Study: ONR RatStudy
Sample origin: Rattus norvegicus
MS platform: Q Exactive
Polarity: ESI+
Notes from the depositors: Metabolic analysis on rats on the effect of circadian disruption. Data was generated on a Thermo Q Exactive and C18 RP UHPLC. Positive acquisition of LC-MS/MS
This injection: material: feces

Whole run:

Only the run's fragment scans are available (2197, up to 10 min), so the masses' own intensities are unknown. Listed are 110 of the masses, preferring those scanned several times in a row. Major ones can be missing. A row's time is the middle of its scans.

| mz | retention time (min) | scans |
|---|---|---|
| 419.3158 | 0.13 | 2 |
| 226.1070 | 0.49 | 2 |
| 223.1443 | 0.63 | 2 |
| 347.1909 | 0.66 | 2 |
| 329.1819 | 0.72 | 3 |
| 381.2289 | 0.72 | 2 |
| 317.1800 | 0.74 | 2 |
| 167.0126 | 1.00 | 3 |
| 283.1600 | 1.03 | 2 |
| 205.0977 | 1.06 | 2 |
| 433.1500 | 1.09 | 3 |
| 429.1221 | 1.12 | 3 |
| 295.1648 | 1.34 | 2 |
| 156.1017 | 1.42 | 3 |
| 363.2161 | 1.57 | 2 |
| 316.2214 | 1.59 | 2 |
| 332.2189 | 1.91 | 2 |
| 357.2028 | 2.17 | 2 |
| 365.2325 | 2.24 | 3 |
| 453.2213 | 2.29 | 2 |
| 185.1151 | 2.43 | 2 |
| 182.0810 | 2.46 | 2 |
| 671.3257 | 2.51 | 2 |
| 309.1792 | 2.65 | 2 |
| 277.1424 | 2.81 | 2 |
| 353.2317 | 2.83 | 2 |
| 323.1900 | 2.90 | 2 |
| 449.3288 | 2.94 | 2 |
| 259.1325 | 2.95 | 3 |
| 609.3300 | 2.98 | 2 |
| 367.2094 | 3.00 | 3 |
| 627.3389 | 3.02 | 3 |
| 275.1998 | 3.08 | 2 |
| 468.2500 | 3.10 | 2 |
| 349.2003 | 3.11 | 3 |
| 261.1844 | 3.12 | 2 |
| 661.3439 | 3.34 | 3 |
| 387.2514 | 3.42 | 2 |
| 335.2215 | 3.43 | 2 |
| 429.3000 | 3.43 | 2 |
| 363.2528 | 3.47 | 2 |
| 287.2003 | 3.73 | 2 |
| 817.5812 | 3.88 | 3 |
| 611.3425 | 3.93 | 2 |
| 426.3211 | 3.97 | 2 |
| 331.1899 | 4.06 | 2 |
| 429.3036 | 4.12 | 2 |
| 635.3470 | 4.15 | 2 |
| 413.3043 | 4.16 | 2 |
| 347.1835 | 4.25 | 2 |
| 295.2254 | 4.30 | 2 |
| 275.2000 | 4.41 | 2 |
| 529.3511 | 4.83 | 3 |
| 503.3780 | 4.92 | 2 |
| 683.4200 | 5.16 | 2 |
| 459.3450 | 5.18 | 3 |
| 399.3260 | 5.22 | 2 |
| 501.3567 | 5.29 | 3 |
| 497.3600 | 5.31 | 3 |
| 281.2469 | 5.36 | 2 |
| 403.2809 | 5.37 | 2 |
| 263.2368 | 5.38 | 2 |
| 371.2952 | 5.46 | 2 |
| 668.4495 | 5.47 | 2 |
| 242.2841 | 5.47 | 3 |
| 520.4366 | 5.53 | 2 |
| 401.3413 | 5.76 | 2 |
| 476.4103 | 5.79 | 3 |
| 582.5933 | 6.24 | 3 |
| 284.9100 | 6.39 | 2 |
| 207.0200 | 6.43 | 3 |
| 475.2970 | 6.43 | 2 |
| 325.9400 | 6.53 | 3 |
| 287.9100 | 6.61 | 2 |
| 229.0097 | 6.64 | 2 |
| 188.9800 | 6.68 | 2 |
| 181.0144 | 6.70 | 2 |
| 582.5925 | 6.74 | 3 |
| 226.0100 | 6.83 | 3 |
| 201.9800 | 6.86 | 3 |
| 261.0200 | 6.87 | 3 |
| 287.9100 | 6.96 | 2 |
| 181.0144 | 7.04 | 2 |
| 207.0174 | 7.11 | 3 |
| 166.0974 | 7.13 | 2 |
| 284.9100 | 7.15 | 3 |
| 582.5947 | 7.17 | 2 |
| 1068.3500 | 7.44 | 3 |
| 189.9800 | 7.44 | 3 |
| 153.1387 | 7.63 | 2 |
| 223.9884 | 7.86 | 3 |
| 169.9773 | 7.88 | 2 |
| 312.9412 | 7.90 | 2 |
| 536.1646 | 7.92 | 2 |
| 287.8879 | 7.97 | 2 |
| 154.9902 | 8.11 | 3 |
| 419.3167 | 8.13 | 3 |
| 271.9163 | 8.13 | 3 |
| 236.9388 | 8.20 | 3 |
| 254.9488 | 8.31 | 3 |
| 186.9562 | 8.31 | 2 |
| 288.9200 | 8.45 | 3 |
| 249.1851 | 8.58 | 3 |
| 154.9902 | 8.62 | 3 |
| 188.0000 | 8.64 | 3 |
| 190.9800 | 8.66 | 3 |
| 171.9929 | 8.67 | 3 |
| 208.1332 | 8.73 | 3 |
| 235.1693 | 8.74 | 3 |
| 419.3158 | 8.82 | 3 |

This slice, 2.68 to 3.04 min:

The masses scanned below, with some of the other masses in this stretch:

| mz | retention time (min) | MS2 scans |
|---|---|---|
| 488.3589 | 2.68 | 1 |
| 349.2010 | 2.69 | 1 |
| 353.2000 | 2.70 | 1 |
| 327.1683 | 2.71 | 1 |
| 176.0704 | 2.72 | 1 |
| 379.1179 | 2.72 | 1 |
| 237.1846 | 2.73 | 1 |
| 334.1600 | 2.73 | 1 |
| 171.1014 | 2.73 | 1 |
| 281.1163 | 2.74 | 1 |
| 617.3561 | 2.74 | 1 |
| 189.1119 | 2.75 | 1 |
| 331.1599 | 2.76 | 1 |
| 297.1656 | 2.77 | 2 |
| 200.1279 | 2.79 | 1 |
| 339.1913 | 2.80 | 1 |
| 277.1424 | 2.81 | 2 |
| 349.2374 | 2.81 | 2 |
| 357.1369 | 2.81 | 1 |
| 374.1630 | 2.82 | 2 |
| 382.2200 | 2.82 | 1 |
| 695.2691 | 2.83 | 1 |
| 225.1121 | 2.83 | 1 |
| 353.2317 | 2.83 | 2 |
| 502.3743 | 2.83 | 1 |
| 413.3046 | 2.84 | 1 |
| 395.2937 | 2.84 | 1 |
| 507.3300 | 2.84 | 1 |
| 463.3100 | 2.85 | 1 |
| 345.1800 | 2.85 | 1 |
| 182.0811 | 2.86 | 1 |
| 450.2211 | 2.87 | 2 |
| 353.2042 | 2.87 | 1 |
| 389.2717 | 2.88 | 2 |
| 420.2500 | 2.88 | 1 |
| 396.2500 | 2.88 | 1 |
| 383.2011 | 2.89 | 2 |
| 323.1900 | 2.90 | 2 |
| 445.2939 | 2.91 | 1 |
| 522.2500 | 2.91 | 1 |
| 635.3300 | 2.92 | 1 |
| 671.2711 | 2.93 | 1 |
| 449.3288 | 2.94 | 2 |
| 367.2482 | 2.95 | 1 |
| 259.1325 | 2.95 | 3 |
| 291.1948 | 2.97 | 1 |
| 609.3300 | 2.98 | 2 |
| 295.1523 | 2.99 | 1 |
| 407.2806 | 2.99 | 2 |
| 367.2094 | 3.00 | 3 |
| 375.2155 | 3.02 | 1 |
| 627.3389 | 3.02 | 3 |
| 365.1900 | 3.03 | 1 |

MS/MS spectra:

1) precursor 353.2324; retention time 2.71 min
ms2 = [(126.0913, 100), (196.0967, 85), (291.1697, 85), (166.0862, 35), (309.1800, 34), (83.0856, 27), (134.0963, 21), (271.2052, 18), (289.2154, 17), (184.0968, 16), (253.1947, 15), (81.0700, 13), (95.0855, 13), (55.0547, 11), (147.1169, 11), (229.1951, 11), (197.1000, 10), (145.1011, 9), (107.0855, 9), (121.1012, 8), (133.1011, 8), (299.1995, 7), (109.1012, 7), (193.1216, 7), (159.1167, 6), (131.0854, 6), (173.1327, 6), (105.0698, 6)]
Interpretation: Composition C20H33O5+; not identified further. This scan alone may not settle the call. Some main peaks are unassigned, so the spectrum may be mixed.

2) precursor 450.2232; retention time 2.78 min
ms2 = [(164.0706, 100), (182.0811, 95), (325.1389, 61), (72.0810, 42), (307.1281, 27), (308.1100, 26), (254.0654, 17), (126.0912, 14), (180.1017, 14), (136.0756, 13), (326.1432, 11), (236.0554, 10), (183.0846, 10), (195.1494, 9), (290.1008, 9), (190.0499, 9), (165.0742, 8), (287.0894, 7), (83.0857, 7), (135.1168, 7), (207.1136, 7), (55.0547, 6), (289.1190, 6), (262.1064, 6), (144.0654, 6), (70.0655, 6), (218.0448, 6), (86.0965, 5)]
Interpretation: C22H32N3O7+; most likely C22H31N3O7 as [M+H]+. No structure assigned. This scan alone may not settle the call. Estimated probability 0.70.
Annotated peaks:
- 55.0547 = C4H7+
- 70.0655 = C4H8N+
- 72.0810 = C4H10N+
- 83.0857 = C6H11+
- 86.0965 = C5H12N+
- 126.0912 = C7H12NO+
- 135.1168 = C10H15+
- 136.0756 = C8H10NO+
- 144.0654 = C6H10NO3+
- 164.0706 = C9H10NO2+
- 180.1017 = C10H14NO2+
- 182.0811 = C9H12NO3+
- 190.0499 = C10H8NO3+
- 195.1494 = C11H19N2O+
- 207.1136 = C11H15N2O2+
- 218.0448 = C11H8NO4+
- 236.0554 = C11H10NO5+
- 254.0654 = C11H12NO6+ loss of C11H20N2O
- 262.1064 = C14H16NO4+ loss of C8H16N2O3
- 289.1190 = C15H17N2O4+ loss of C7H15NO3
- 290.1008 = C15H16NO5+ loss of C7H16N2O2
- 307.1281 = C15H19N2O5+ loss of C7H13NO2
- 325.1389 = C15H21N2O6+ loss of C7H11NO

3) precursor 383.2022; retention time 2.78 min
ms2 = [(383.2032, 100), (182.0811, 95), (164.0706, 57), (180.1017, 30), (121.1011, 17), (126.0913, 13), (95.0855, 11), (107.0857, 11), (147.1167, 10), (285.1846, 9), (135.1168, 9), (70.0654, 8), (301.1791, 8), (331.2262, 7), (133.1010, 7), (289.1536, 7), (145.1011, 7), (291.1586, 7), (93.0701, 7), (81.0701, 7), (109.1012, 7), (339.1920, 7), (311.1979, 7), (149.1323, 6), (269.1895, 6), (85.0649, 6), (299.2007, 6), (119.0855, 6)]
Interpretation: Fragments with one fitting formula: 149.1323 C11H17+, 147.1167 C11H15+, 145.1011 C11H13+, 135.1168 C10H15+, 119.0855 C9H11+, 109.1012 C8H13+, 107.0857 C8H11+, 95.0855 C7H11+, 93.0701 C7H9+, 81.0701 C6H9+, 70.0654 C4H8N+. Formula: undetermined. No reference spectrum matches.

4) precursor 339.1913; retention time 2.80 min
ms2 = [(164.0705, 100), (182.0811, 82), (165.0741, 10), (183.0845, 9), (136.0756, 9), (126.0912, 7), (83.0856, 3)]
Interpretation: Tentative composition C20H28NaO3+. Another ion of the same compound would help confirm this. Some main peaks are unassigned, so the spectrum may be mixed.

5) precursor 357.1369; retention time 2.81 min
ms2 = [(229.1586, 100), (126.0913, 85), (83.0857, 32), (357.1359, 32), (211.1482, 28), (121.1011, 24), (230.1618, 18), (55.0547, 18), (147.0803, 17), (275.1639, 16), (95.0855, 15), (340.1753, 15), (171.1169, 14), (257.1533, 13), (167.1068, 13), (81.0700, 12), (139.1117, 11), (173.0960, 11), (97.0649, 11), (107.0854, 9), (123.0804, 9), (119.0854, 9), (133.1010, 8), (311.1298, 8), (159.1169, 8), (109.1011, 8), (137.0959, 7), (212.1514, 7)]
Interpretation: Tentative composition C17H25O6S+. This scan alone may not settle the call. Estimated probability 0.65.
Annotated peaks:
- 55.0547 = C4H7+
- 81.0700 = C6H9+
- 83.0857 = C6H11+
- 95.0855 = C7H11+
- 97.0649 = C6H9O+
- 107.0854 = C8H11+
- 109.1011 = C8H13+
- 119.0854 = C9H11+
- 123.0804 = C8H11O+
- 137.0959 = C9H13O+
- 139.1117 = C9H15O+
- 147.0803 = C10H11O+
- 159.1169 = C12H15+ loss of C5H10O6S
- 167.1068 = C10H15O2+ loss of C7H10O4S
- 171.1169 = C13H15+ loss of C4H10O6S
- 173.0960 = C12H13O+ loss of C5H12O5S
- 211.1482 = C16H19+
- 229.1586 = C16H21O+ loss of CH4O5S
- 257.1533 = C17H21O2+
- 275.1639 = C17H23O3+ loss of H2O3S
- 311.1298 = C16H23O4S+ loss of CH2O2
- 357.1359 = C17H25O6S+ (precursor)

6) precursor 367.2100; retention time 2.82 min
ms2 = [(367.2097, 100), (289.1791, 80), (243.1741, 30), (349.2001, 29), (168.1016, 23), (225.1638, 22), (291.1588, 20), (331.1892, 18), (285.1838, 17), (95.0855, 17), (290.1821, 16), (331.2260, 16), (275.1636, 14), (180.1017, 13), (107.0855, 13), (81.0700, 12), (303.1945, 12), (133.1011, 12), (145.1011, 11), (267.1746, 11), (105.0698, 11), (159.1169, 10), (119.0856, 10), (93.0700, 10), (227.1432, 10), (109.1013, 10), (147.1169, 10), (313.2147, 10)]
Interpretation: C20H31O6+; most likely C20H30O6 as [M+H]+. No structure assigned. This scan alone may not settle the call. Estimated probability 0.77.
Annotated peaks:
- 81.0700 = C6H9+
- 93.0700 = C7H9+
- 95.0855 = C7H11+
- 105.0698 = C8H9+
- 107.0855 = C8H11+
- 109.1013 = C8H13+
- 119.0856 = C9H11+
- 145.1011 = C11H13+
- 147.1169 = C11H15+
- 159.1169 = C12H15+
- 225.1638 = C17H21+
- 243.1741 = C17H23O+ loss of C3H8O5
- 267.1746 = C19H23O+
- 275.1636 = C17H23O3+ loss of C3H8O3
- 285.1838 = C19H25O2+
- 289.1791 = C18H25O3+ loss of C2H6O3
- 291.1588 = C17H23O4+ loss of C3H8O2
- 303.1945 = C19H27O3+ loss of CH2O2 + H2O
- 331.1892 = C20H27O4+ loss of 2 H2O
- 349.2001 = C20H29O5+ loss of H2O
- 367.2097 = C20H31O6+ (precursor)

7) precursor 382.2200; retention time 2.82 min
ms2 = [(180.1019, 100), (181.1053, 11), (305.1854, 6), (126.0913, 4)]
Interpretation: Formula: undetermined. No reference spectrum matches.

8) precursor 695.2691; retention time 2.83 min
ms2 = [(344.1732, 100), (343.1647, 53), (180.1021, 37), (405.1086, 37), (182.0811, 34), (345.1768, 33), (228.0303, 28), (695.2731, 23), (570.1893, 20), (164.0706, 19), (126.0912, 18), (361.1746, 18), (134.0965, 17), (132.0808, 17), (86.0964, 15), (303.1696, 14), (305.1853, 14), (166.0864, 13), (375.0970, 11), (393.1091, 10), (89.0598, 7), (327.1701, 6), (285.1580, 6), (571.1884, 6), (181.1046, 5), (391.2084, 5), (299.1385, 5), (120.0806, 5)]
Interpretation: Fragments with one fitting formula: 134.0965 C9H12N+, 132.0808 C9H10N+, 89.0598 C4H9O2+, 86.0964 C5H12N+. Formula: undetermined. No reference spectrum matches.

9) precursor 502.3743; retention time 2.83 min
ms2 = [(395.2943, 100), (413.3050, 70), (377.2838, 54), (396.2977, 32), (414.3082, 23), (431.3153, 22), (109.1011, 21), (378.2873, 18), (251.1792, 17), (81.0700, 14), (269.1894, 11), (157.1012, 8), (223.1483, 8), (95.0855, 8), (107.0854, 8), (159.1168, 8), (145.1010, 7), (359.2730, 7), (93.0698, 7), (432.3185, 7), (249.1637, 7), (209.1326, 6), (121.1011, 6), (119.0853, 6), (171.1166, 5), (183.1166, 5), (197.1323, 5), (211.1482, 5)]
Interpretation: C27H52NO7+; most likely C27H48O7 as [M+NH4]+. No structure assigned.

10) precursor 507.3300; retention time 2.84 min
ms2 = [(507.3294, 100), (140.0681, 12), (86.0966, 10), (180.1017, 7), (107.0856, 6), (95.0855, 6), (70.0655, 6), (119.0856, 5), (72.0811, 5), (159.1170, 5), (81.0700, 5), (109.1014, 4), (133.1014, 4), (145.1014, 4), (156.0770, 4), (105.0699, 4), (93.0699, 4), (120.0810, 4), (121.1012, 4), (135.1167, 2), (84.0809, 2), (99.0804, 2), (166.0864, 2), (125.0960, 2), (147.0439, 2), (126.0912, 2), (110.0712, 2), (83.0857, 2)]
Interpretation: Appears at about the same time as scan 9, and the two masses fit one molecule, C27H48O7, as [M+NH4]+ there and [M+Na]+ here. Going by this scan only: Fragments with one fitting formula: 159.1170 C12H15+, 145.1014 C11H13+, 135.1167 C10H15+, 120.0810 C8H10N+, 119.0856 C9H11+, 109.1014 C8H13+, 107.0856 C8H11+, 105.0699 C8H9+, 95.0855 C7H11+, 93.0699 C7H9+, 86.0966 C5H12N+, 84.0809 C5H10N+, 83.0857 C6H11+, 81.0700 C6H9+, 72.0811 C4H10N+, 70.0655 C4H8N+. Formula: undetermined. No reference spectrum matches.

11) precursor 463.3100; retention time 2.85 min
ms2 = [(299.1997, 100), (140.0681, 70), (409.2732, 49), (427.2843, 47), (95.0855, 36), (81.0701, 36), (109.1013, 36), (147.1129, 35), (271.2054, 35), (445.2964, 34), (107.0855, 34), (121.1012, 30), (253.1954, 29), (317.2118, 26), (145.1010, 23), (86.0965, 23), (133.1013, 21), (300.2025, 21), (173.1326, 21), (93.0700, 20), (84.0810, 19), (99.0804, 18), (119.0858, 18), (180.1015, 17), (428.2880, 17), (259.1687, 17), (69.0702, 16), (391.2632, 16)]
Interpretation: Fragments with one fitting formula: 173.1326 C13H17+, 145.1010 C11H13+, 119.0858 C9H11+, 109.1013 C8H13+, 107.0855 C8H11+, 95.0855 C7H11+, 93.0700 C7H9+, 86.0965 C5H12N+, 84.0810 C5H10N+, 81.0701 C6H9+, 69.0702 C5H9+. Formula: undetermined. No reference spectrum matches.

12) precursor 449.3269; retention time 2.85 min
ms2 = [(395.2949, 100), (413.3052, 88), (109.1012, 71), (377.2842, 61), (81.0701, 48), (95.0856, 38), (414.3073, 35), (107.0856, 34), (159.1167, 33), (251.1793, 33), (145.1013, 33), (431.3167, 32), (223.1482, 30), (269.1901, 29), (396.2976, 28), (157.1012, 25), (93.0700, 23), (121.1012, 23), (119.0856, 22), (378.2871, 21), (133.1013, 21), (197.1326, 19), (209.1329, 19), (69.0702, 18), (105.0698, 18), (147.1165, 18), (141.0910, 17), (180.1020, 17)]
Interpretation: Neutral losses: H2O to 431.3167, 2 H2O to 413.3052, 3 H2O to 395.2949. Fragments with one fitting formula: 159.1167 C12H15+, 157.1012 C12H13+, 147.1165 C11H15+, 145.1013 C11H13+, 119.0856 C9H11+, 109.1012 C8H13+, 107.0856 C8H11+, 105.0698 C8H9+, 95.0856 C7H11+, 93.0700 C7H9+, 81.0701 C6H9+, 69.0702 C5H9+. Formula: undetermined. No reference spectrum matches.

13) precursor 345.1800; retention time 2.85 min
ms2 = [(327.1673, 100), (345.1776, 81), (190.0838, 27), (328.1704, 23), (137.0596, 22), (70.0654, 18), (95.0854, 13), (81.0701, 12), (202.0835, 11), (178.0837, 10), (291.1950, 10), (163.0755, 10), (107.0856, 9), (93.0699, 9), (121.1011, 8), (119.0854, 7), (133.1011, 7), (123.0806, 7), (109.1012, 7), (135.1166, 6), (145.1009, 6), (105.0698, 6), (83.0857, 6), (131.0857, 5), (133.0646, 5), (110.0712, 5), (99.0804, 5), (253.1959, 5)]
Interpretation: Fragments with one fitting formula: 145.1009 C11H13+, 135.1166 C10H15+, 123.0806 C8H11O+, 119.0854 C9H11+, 109.1012 C8H13+, 107.0856 C8H11+, 105.0698 C8H9+, 95.0854 C7H11+, 93.0699 C7H9+, 83.0857 C6H11+, 81.0701 C6H9+, 70.0654 C4H8N+. Formula: undetermined. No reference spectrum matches.

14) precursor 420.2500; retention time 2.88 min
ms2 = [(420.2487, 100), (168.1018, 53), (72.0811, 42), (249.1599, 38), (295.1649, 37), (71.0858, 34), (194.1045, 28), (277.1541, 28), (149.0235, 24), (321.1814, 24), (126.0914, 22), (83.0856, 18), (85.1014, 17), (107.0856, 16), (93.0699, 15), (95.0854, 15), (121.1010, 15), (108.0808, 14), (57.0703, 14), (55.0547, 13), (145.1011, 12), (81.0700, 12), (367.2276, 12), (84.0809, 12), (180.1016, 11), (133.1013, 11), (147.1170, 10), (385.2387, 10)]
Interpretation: Fragments with one fitting formula: 147.1170 C11H15+, 145.1011 C11H13+, 108.0808 C7H10N+, 107.0856 C8H11+, 95.0854 C7H11+, 93.0699 C7H9+, 85.1014 C6H13+, 84.0809 C5H10N+, 83.0856 C6H11+, 81.0700 C6H9+, 72.0811 C4H10N+, 71.0858 C5H11+, 57.0703 C4H9+, 55.0547 C4H7+. Ranked ion formulas (unconfirmed): C22H34N3O5+ 0.09. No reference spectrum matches.

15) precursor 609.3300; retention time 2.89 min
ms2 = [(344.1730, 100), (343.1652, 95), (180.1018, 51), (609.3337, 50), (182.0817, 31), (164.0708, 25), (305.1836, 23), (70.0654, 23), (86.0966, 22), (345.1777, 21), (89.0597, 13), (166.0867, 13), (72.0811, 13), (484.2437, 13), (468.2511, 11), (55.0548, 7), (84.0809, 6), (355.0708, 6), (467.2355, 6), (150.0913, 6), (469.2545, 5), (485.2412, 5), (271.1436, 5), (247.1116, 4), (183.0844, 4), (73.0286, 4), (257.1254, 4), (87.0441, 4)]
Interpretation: Tentative composition C33H45N4O7+. Estimated probability 0.76. Likely class: Tetrapyrroles and derivatives. This scan alone may not settle the call.
Annotated peaks:
- 55.0548 = C4H7+
- 70.0654 = C4H8N+
- 72.0811 = C4H10N+
- 73.0286 = C3H5O2+
- 84.0809 = C5H10N+
- 86.0966 = C5H12N+
- 150.0913 = C9H12NO+
- 164.0708 = C9H10NO2+
- 166.0867 = C9H12NO2+
- 180.1018 = C10H14NO2+
- 182.0817 = C9H12NO3+
- 247.1116 = C18H15O+
- 271.1436 = C16H19N2O2+
- 343.1652 = C19H23N2O4+
- 344.1730 = C19H24N2O4+•
- 467.2355 = C30H31N2O3+
- 484.2437 = C26H34N3O6+ loss of C7H11NO
- 609.3337 = C33H45N4O7+ (precursor)

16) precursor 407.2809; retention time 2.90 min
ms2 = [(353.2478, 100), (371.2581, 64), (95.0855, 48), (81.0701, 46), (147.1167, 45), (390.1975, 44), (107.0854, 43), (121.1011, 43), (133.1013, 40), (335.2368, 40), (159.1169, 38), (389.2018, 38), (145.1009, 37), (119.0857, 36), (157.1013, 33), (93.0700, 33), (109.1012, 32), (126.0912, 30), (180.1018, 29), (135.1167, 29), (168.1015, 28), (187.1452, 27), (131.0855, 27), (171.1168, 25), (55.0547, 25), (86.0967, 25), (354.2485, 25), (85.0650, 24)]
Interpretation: Neutral losses: 3 H2O to 353.2478. Fragments with one fitting formula: 171.1168 C13H15+, 159.1169 C12H15+, 157.1013 C12H13+, 147.1167 C11H15+, 145.1009 C11H13+, 135.1167 C10H15+, 131.0855 C10H11+, 119.0857 C9H11+, 109.1012 C8H13+, 107.0854 C8H11+, 95.0855 C7H11+, 93.0700 C7H9+, 86.0967 C5H12N+, 85.0650 C5H9O+, 81.0701 C6H9+, 55.0547 C4H7+. Formula: undetermined. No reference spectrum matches.

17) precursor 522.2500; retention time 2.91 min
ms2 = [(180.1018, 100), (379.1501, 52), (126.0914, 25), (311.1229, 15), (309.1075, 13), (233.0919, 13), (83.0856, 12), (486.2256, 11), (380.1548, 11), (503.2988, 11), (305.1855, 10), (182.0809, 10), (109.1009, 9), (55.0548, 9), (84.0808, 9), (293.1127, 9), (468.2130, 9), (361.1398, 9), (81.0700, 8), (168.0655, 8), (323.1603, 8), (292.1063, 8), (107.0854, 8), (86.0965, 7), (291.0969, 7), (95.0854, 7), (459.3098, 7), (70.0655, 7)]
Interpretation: Fragments with one fitting formula: 109.1009 C8H13+, 107.0854 C8H11+, 95.0854 C7H11+, 86.0965 C5H12N+, 84.0808 C5H10N+, 83.0856 C6H11+, 81.0700 C6H9+, 70.0655 C4H8N+, 55.0548 C4H7+. Formula: undetermined. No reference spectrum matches.

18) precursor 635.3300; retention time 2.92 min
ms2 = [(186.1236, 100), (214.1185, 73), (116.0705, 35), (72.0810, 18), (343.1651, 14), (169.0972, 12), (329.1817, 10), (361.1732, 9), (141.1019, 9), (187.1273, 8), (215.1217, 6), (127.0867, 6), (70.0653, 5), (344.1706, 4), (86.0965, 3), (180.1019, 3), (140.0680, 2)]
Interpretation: Fragments with one fitting formula: 116.0705 C5H10NO2+, 72.0810 C4H10N+. Formula: undetermined. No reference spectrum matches.

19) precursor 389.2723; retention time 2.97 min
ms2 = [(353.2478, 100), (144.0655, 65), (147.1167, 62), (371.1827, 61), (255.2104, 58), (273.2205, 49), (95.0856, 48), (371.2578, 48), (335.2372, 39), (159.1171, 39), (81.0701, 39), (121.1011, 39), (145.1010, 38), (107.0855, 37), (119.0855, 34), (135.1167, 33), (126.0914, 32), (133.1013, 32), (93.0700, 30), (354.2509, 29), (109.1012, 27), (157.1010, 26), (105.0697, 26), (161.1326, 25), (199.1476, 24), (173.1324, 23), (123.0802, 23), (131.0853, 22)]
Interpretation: Fragments with one fitting formula: 173.1324 C13H17+, 161.1326 C12H17+, 159.1171 C12H15+, 157.1010 C12H13+, 147.1167 C11H15+, 145.1010 C11H13+, 144.0655 C6H10NO3+, 135.1167 C10H15+, 131.0853 C10H11+, 119.0855 C9H11+, 109.1012 C8H13+, 107.0855 C8H11+, 105.0697 C8H9+, 95.0856 C7H11+, 93.0700 C7H9+, 81.0701 C6H9+. Formula: undetermined. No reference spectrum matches.

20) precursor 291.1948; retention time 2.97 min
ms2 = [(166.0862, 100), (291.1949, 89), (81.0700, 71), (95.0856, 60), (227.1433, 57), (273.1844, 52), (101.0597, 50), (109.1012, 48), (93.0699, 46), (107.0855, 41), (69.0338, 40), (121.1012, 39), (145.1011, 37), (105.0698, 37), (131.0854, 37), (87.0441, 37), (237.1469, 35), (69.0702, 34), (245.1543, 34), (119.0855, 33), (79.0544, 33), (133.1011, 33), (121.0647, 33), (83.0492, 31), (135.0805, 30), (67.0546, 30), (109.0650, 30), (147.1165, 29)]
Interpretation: Composition C18H27O3+; not identified further. Estimated probability 0.99.
Annotated peaks:
- 67.0546 = C5H7+
- 69.0338 = C4H5O+
- 69.0702 = C5H9+
- 79.0544 = C6H7+
- 81.0700 = C6H9+
- 83.0492 = C5H7O+
- 87.0441 = C4H7O2+
- 93.0699 = C7H9+ loss of C11H18O3
- 95.0856 = C7H11+ loss of C11H16O3
- 101.0597 = C5H9O2+ loss of C13H18O
- 105.0698 = C8H9+ loss of C10H18O3
- 107.0855 = C8H11+ loss of C10H16O3
- 109.0650 = C7H9O+ loss of C11H18O2
- 109.1012 = C8H13+ loss of C10H14O3
- 119.0855 = C9H11+ loss of C9H16O3
- 121.0647 = C8H9O+ loss of C10H18O2
- 131.0854 = C10H11+ loss of C8H16O3
- 135.0805 = C9H11O+ loss of C9H16O2
- 145.1011 = C11H13+ loss of C7H14O3
- 147.1165 = C11H15+ loss of C7H12O3
- 227.1433 = C16H19O+
- 245.1543 = C16H21O2+ loss of C2H6O
- 273.1844 = C18H25O2+ loss of H2O
- 291.1949 = C18H27O3+ (precursor)

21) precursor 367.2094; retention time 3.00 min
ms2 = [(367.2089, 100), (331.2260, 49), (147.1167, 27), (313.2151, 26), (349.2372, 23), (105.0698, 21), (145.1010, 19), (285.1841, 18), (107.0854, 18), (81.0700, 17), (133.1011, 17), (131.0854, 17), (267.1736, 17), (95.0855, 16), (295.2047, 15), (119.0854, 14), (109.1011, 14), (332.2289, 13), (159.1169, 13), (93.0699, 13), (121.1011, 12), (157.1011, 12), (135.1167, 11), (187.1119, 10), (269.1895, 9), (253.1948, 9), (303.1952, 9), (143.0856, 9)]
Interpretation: Tentative composition C20H31O6+. This scan alone may not settle the call. Estimated probability 0.77.
Annotated peaks:
- 81.0700 = C6H9+
- 93.0699 = C7H9+
- 95.0855 = C7H11+
- 105.0698 = C8H9+
- 107.0854 = C8H11+
- 109.1011 = C8H13+
- 119.0854 = C9H11+
- 131.0854 = C10H11+
- 135.1167 = C10H15+
- 143.0856 = C11H11+
- 145.1010 = C11H13+
- 147.1167 = C11H15+
- 157.1011 = C12H13+
- 159.1169 = C12H15+
- 187.1119 = C13H15O+ loss of C7H16O5
- 253.1948 = C19H25+
- 267.1736 = C19H23O+
- 269.1895 = C19H25O+
- 285.1841 = C19H25O2+
- 303.1952 = C19H27O3+ loss of CH2O2 + H2O
- 367.2089 = C20H31O6+ (precursor)

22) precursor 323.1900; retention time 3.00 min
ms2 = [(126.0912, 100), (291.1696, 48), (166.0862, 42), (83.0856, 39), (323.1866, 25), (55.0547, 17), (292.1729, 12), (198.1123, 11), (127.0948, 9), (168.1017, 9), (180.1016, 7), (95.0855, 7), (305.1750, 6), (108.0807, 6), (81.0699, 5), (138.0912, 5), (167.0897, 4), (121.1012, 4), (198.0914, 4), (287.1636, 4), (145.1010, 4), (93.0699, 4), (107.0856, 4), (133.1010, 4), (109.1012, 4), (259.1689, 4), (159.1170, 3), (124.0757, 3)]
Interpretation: Fragments with one fitting formula: 108.0807 C7H10N+, 95.0855 C7H11+, 83.0856 C6H11+, 81.0699 C6H9+, 55.0547 C4H7+. Formula: undetermined. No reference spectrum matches.

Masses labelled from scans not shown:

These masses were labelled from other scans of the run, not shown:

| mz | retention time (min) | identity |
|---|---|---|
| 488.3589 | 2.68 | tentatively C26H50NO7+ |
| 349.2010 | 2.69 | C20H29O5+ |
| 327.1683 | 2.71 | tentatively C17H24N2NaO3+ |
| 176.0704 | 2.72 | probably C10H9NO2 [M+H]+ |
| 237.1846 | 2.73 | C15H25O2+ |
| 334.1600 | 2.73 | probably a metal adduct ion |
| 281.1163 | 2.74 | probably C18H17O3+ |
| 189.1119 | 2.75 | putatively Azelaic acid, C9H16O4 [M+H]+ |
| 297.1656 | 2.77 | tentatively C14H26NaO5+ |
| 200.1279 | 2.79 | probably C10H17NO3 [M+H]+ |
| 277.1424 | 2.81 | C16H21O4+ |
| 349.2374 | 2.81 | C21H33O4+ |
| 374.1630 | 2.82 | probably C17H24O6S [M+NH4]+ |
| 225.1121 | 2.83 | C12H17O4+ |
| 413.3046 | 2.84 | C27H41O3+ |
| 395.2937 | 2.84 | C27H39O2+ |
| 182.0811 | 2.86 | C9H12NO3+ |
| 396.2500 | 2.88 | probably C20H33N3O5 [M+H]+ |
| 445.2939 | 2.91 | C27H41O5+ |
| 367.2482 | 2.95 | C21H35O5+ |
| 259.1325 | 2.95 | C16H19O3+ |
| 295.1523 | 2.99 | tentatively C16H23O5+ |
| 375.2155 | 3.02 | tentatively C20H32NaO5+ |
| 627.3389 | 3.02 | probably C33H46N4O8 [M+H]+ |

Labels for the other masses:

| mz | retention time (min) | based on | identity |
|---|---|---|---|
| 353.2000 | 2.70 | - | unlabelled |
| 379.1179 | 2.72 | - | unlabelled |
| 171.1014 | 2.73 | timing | probably [M+H-H2O]+ of the molecule that gives 189.1119 (putatively Azelaic acid) |
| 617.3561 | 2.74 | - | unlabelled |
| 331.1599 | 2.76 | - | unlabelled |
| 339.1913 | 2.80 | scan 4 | tentatively C20H28NaO3+ (the spectrum may be mixed) |
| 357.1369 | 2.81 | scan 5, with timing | probably [M+H]+ of the molecule that gives 374.1630 (C17H24O6S) |
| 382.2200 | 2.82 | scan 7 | unlabelled |
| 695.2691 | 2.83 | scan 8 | unlabelled |
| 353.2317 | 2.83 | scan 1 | probably C20H33O5+ (the spectrum may be mixed) |
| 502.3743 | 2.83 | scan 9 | probably C27H48O7 [M+NH4]+ |
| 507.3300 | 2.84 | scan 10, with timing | probably [M+Na]+ of the molecule that gives 502.3743 (C27H48O7) |
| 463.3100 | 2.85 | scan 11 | unlabelled |
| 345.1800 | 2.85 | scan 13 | unlabelled |
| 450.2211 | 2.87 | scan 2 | probably C22H31N3O7 [M+H]+ |
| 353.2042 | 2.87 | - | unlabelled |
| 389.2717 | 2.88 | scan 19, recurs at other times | unlabelled (perhaps background, or a peak's tail) |
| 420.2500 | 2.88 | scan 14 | unlabelled |
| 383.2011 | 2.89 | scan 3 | unlabelled |
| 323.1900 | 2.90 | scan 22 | unlabelled |
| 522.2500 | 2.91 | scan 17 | unlabelled |
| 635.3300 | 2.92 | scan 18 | unlabelled |
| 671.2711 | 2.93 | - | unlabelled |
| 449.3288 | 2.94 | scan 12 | unlabelled |
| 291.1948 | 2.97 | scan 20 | C18H27O3+ |
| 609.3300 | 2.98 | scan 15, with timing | probably [M+H-H2O]+ of the molecule that gives 627.3389 (C33H46N4O8) |
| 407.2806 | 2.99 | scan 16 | unlabelled |
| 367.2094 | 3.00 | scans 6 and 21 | probably C20H30O6 [M+H]+ |
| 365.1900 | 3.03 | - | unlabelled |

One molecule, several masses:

- At 2.75 min, 2 masses probably come from one molecule, putatively Azelaic acid (C9H16O4): 189.1119 [M+H]+ and 171.1014 [M+H-H2O]+.
- At 2.82 min, 2 masses probably come from one molecule, C17H24O6S: 374.1630 [M+NH4]+ and 357.1369 [M+H]+.
- At 2.83 min, 2 masses probably come from one molecule, C27H48O7: 502.3743 [M+NH4]+ and 507.3300 [M+Na]+.
- At 3.02 min, 2 masses probably come from one molecule, C33H46N4O8: 627.3389 [M+H]+ and 609.3300 [M+H-H2O]+.